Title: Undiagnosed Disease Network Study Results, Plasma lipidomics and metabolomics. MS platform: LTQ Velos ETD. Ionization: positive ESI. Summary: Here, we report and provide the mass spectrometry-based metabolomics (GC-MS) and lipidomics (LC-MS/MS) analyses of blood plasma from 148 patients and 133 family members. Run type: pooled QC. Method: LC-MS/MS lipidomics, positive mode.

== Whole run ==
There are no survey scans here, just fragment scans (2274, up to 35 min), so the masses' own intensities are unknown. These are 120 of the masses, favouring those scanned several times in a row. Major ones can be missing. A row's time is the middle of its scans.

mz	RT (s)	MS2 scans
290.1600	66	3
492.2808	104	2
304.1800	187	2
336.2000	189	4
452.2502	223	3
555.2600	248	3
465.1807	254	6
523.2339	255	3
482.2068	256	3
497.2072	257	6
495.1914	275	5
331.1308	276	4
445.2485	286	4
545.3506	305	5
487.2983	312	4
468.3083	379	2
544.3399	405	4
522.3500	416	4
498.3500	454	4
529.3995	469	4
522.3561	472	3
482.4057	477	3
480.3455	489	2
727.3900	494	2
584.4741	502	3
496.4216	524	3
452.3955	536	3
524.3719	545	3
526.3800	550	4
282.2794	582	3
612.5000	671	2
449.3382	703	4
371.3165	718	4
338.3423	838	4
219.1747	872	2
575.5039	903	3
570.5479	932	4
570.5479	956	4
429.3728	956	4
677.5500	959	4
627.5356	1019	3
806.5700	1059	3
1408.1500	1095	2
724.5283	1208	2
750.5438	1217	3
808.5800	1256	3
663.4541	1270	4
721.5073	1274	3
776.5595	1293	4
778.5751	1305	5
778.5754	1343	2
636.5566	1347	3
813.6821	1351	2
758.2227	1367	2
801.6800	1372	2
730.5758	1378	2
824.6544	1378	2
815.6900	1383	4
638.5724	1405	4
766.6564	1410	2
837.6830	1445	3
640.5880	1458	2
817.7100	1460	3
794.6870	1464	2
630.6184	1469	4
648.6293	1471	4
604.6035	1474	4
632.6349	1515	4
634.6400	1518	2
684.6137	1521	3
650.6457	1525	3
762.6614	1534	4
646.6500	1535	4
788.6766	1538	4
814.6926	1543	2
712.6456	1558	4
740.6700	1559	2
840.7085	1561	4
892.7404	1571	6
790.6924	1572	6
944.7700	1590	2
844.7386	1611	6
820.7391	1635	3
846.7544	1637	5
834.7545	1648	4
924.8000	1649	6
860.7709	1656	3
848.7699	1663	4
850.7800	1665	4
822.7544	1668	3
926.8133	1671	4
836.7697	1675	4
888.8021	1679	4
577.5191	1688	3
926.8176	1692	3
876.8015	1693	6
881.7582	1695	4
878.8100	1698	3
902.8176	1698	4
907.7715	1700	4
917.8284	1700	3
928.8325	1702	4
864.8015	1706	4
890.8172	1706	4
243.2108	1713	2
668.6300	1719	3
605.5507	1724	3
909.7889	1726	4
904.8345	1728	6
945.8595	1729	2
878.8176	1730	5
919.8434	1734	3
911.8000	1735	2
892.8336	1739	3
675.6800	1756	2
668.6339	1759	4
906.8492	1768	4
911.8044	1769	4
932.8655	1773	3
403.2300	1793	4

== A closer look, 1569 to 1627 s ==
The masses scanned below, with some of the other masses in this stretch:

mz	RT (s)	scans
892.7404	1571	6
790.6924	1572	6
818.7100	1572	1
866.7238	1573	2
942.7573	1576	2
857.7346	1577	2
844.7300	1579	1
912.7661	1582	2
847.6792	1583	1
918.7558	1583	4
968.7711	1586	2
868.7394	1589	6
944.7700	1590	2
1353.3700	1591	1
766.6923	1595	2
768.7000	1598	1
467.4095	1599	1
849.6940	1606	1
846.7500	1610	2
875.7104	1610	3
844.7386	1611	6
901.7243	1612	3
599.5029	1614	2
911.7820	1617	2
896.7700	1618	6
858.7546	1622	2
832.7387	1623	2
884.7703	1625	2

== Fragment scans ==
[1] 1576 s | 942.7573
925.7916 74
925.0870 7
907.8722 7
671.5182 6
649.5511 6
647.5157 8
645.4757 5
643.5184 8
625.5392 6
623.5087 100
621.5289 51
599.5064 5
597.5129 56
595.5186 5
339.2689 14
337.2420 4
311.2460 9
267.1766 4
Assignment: Best ion formula, uncertain: C61H100NO6+. This scan alone may not settle the call. (p = 0.69).
Assigned peaks:
- 625.5392 = C38H73O6+
- 623.5087 = C44H65NO+•
- 621.5289 = C45H67N+•
- 597.5129 = C39H67NO3+•
- 339.2689 = C24H35O+

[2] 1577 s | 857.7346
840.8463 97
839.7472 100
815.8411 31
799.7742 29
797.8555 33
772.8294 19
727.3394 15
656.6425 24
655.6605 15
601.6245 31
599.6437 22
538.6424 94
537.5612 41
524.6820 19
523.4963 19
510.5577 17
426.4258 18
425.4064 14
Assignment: Best ion formula, uncertain: C53H97N2O6+. Another ion of the same compound would help confirm this.

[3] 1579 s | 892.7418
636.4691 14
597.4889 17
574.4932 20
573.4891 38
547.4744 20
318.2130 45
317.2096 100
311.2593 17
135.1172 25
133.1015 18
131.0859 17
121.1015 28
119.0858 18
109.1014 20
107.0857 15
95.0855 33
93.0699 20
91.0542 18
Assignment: Composition C57H98NO6+; not identified further. (p = 0.91). Likely class: Glycerolipids.
Assigned peaks:
- 597.4889 = C39H65O4+
- 573.4891 = C37H65O4+
- 547.4744 = C35H63O4+
- 311.2593 = C19H35O3+
- 135.1172 = C10H15+
- 133.1015 = C10H13+
- 131.0859 = C10H11+
- 121.1015 = C9H13+
- 119.0858 = C9H11+
- 109.1014 = C8H13+
- 107.0857 = C8H11+
- 95.0855 = C7H11+
- 93.0699 = C7H9+
- 91.0542 = C7H7+

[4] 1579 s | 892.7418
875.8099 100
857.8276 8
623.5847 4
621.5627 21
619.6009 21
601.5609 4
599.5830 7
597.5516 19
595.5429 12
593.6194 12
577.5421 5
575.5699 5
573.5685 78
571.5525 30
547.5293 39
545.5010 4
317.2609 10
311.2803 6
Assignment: Composition C57H98NO6+; not identified further. This scan alone may not settle the call.

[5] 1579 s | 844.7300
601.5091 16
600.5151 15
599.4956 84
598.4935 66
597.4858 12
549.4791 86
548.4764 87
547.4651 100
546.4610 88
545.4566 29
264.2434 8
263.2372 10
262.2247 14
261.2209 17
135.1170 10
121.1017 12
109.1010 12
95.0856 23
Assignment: Best ion formula, uncertain: C53H96NO6+. What was isolated is the M+2 isotope of that ion.

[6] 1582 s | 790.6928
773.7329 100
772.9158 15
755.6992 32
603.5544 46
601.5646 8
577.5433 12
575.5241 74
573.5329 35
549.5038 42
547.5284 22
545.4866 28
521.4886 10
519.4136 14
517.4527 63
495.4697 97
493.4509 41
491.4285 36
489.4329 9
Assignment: Best ion formula, uncertain: C49H92NO6+.

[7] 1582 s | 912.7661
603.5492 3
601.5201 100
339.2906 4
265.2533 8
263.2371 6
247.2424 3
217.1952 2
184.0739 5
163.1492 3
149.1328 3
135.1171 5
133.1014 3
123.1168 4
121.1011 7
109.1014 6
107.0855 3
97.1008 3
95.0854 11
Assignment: Best ion formula, uncertain: C57H102NO7+.
Assigned peaks:
- 601.5201 = C39H69O4+
- 339.2906 = C21H39O3+
- 265.2533 = C18H33O+
- 263.2371 = C18H31O+
- 135.1171 = C10H15+
- 123.1168 = C9H15+
- 121.1011 = C9H13+
- 109.1014 = C8H13+
- 95.0854 = C7H11+

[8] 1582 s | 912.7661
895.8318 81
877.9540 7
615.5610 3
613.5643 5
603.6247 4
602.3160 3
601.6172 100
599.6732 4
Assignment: Best ion formula, uncertain: C57H102NO7+. This scan alone may not settle the call. (p = 0.83)

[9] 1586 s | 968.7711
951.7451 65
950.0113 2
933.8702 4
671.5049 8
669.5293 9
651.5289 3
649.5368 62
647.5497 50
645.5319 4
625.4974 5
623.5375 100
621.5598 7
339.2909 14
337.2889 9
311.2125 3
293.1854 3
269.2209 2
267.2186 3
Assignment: Best ion formula, uncertain: C63H102NO6+. (p = 0.84).
Assigned peaks:
- 951.7451 = C63H99O6+ loss of NH3
- 671.5049 = C45H67O4+
- 649.5368 = C47H69O+
- 647.5497 = C40H73NO5+•
- 625.4974 = C44H65O2+
- 621.5598 = C43H73O2+
- 339.2909 = C21H39O3+
- 337.2889 = C25H37+

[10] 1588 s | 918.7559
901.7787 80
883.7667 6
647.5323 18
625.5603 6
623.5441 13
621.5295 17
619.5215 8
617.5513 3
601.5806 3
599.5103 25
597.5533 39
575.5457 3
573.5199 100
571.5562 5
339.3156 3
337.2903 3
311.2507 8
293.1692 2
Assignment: Best ion formula, uncertain: C59H100NO6+.

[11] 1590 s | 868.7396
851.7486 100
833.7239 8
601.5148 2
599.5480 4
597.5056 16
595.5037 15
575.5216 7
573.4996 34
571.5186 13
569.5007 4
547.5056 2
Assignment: Best ion formula, uncertain: C55H98NO6+. Much of the strong signal is not assigned to this ion.

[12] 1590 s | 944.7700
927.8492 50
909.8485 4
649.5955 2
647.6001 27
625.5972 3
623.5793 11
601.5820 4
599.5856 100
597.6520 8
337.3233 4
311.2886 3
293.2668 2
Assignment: Best ion formula, uncertain: C61H102NO6+. (p = 0.78).
Assigned peaks:
- 647.6001 = C42H79O4+
- 623.5793 = C43H75O2+

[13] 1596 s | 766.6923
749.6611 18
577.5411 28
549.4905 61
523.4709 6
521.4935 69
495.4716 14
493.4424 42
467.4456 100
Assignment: Best ion formula, uncertain: C47H92NO6+.
Assigned peaks:
- 549.4905 = C35H65O4+
- 523.4709 = C33H63O4+
- 521.4935 = C34H65O3+
- 467.4456 = C30H59O3+

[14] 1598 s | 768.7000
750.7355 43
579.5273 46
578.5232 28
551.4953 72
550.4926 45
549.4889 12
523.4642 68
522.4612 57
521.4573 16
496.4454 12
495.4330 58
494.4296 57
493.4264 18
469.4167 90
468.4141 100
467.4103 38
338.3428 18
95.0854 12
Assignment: Best ion formula, uncertain: C47H92NO6+. What was isolated is the M+2 isotope of that ion.

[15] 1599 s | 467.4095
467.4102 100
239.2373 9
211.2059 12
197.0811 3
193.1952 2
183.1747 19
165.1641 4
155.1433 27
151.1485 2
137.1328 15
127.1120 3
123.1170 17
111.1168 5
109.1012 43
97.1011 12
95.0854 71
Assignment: Best ion formula, uncertain: C29H55O4+. (p = 0.66). Likely class: Glycerolipids.
Assigned peaks:
- 467.4102 = precursor
- 239.2373 = C16H31O+
- 211.2059 = C14H27O+
- 183.1747 = C12H23O+
- 165.1641 = C12H21+
- 155.1433 = C10H19O+
- 137.1328 = C10H17+
- 127.1120 = C8H15O+
- 123.1170 = C9H15+
- 111.1168 = C8H15+
- 109.1012 = C8H13+
- 97.1011 = C7H13+
- 95.0854 = C7H11+

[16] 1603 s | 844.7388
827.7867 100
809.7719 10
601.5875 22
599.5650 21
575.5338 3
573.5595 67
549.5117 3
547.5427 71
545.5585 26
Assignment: Best ion formula, uncertain: C53H98NO6+.

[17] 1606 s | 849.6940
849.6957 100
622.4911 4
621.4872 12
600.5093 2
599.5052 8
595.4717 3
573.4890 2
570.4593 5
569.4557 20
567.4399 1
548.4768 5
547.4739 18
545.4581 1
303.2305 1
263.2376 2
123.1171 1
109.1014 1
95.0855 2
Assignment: Best ion formula, uncertain: C53H94NaO6+.
Assigned peaks:
- 849.6957 = precursor
- 621.4872 = C39H66NaO4+
- 599.5052 = C39H67O4+
- 573.4890 = C37H65O4+
- 547.4739 = C35H63O4+
- 545.4581 = C35H61O4+
- 303.2305 = C18H32NaO2+
- 263.2376 = C18H31O+
- 123.1171 = C9H15+
- 109.1014 = C8H13+
- 95.0855 = C7H11+

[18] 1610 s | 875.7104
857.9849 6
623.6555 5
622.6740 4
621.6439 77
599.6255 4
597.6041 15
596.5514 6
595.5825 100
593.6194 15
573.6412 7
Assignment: Composition C55H96NaO6+; not identified further. This scan alone may not settle the call.

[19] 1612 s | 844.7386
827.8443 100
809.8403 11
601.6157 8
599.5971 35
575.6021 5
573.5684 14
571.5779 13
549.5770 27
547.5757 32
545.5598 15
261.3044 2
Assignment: Composition C53H98NO6+; not identified further. This scan alone may not settle the call.

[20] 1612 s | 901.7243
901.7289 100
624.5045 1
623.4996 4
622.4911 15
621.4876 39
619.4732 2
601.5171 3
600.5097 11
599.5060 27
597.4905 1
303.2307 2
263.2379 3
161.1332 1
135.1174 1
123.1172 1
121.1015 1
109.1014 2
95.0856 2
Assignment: Best ion formula, uncertain: C57H98NaO6+.
Assigned peaks:
- 901.7289 = precursor
- 623.4996 = C39H68NaO4+
- 601.5171 = C37H70NaO4+
- 599.5060 = C39H67O4+
- 303.2307 = C18H32NaO2+
- 263.2379 = C18H31O+
- 109.1014 = C8H13+
- 95.0856 = C7H11+

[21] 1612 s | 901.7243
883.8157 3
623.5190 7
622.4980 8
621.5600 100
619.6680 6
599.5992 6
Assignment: Best ion formula, uncertain: C57H98NaO6+.
Assigned peaks:
- 623.5190 = C43H68NaO+
- 599.5992 = C38H79O4+

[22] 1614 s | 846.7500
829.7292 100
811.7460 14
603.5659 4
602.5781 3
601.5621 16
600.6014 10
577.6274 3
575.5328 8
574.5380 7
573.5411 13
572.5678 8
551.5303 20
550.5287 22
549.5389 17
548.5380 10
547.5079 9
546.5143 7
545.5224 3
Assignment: Best ion formula, uncertain: C53H98NO6+. What was isolated is the M+2 isotope of that ion.

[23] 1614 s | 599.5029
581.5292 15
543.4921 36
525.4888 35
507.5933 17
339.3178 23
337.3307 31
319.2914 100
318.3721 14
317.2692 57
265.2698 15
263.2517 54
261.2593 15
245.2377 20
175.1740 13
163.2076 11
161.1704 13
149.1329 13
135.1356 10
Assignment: Best ion formula, uncertain: C39H67O4+. This scan alone may not settle the call.

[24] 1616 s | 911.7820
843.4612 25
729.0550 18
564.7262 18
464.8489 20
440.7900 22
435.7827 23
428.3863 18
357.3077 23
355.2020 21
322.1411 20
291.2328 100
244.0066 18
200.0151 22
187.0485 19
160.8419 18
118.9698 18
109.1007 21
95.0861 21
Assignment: Best ion formula, uncertain: C57H103N2O6+. Another ion of the same compound would help confirm this.

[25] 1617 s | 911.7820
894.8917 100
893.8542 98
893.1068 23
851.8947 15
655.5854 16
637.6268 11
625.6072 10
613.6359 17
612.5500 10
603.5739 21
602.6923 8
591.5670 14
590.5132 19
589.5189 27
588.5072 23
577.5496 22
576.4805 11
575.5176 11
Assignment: Best ion formula, uncertain: C57H103N2O6+. Another ion of the same compound would help confirm this.

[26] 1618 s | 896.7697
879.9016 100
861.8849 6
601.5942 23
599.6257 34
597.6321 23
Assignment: Best ion formula, uncertain: C57H102NO6+. Much of the strong signal is not assigned to this ion.

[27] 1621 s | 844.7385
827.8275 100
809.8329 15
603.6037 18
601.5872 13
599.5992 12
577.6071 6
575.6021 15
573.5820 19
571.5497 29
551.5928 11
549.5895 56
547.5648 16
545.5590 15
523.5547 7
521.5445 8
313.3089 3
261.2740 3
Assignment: Composition C53H98NO6+; not identified further. This scan alone may not settle the call.

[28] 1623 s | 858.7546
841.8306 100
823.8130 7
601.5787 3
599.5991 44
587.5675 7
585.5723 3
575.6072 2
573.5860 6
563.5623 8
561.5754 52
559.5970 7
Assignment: Best ion formula, uncertain: C54H100NO6+. This scan alone may not settle the call. Much of the strong signal is not assigned to this ion.

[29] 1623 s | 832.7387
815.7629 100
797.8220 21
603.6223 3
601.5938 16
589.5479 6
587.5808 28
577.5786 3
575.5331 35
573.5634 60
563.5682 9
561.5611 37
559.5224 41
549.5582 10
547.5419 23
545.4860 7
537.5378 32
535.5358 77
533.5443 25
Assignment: Best ion formula, uncertain: C52H98NO6+.

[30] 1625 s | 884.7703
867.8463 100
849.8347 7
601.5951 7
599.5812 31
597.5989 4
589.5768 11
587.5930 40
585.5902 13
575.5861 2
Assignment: Best ion formula, uncertain: C56H102NO6+. Much of the strong signal is not assigned to this ion.

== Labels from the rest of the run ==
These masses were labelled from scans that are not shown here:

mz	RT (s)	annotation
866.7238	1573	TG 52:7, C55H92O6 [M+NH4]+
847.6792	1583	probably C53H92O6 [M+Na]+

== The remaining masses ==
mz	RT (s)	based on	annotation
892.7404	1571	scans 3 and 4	C57H98NO6+
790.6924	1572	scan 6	tentatively C49H92NO6+
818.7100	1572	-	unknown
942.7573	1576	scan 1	tentatively C61H100NO6+
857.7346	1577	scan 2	tentatively C53H97N2O6+
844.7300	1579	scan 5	perhaps an isotope peak of C53H96NO6+
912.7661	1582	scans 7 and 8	tentatively C57H102NO7+
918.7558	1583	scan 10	tentatively C59H100NO6+
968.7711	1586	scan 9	tentatively C63H102NO6+
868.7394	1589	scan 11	tentatively C55H98NO6+ (the spectrum may be mixed)
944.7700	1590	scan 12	tentatively C61H102NO6+
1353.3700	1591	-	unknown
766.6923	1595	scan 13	tentatively C47H92NO6+
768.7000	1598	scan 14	perhaps an isotope peak of C47H92NO6+
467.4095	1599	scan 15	tentatively C29H55O4+
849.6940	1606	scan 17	tentatively C53H94NaO6+
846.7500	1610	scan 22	perhaps an isotope peak of C53H98NO6+
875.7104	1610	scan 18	probably C55H96NaO6+
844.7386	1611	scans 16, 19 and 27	tentatively C53H98NO6+
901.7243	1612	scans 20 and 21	tentatively C57H98NaO6+
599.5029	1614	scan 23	tentatively C39H67O4+
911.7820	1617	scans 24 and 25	tentatively C57H103N2O6+
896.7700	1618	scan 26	tentatively C57H102NO6+ (the spectrum may be mixed)
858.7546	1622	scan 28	tentatively C54H100NO6+ (the spectrum may be mixed)
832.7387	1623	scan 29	tentatively C52H98NO6+
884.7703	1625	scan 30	tentatively C56H102NO6+ (the spectrum may be mixed)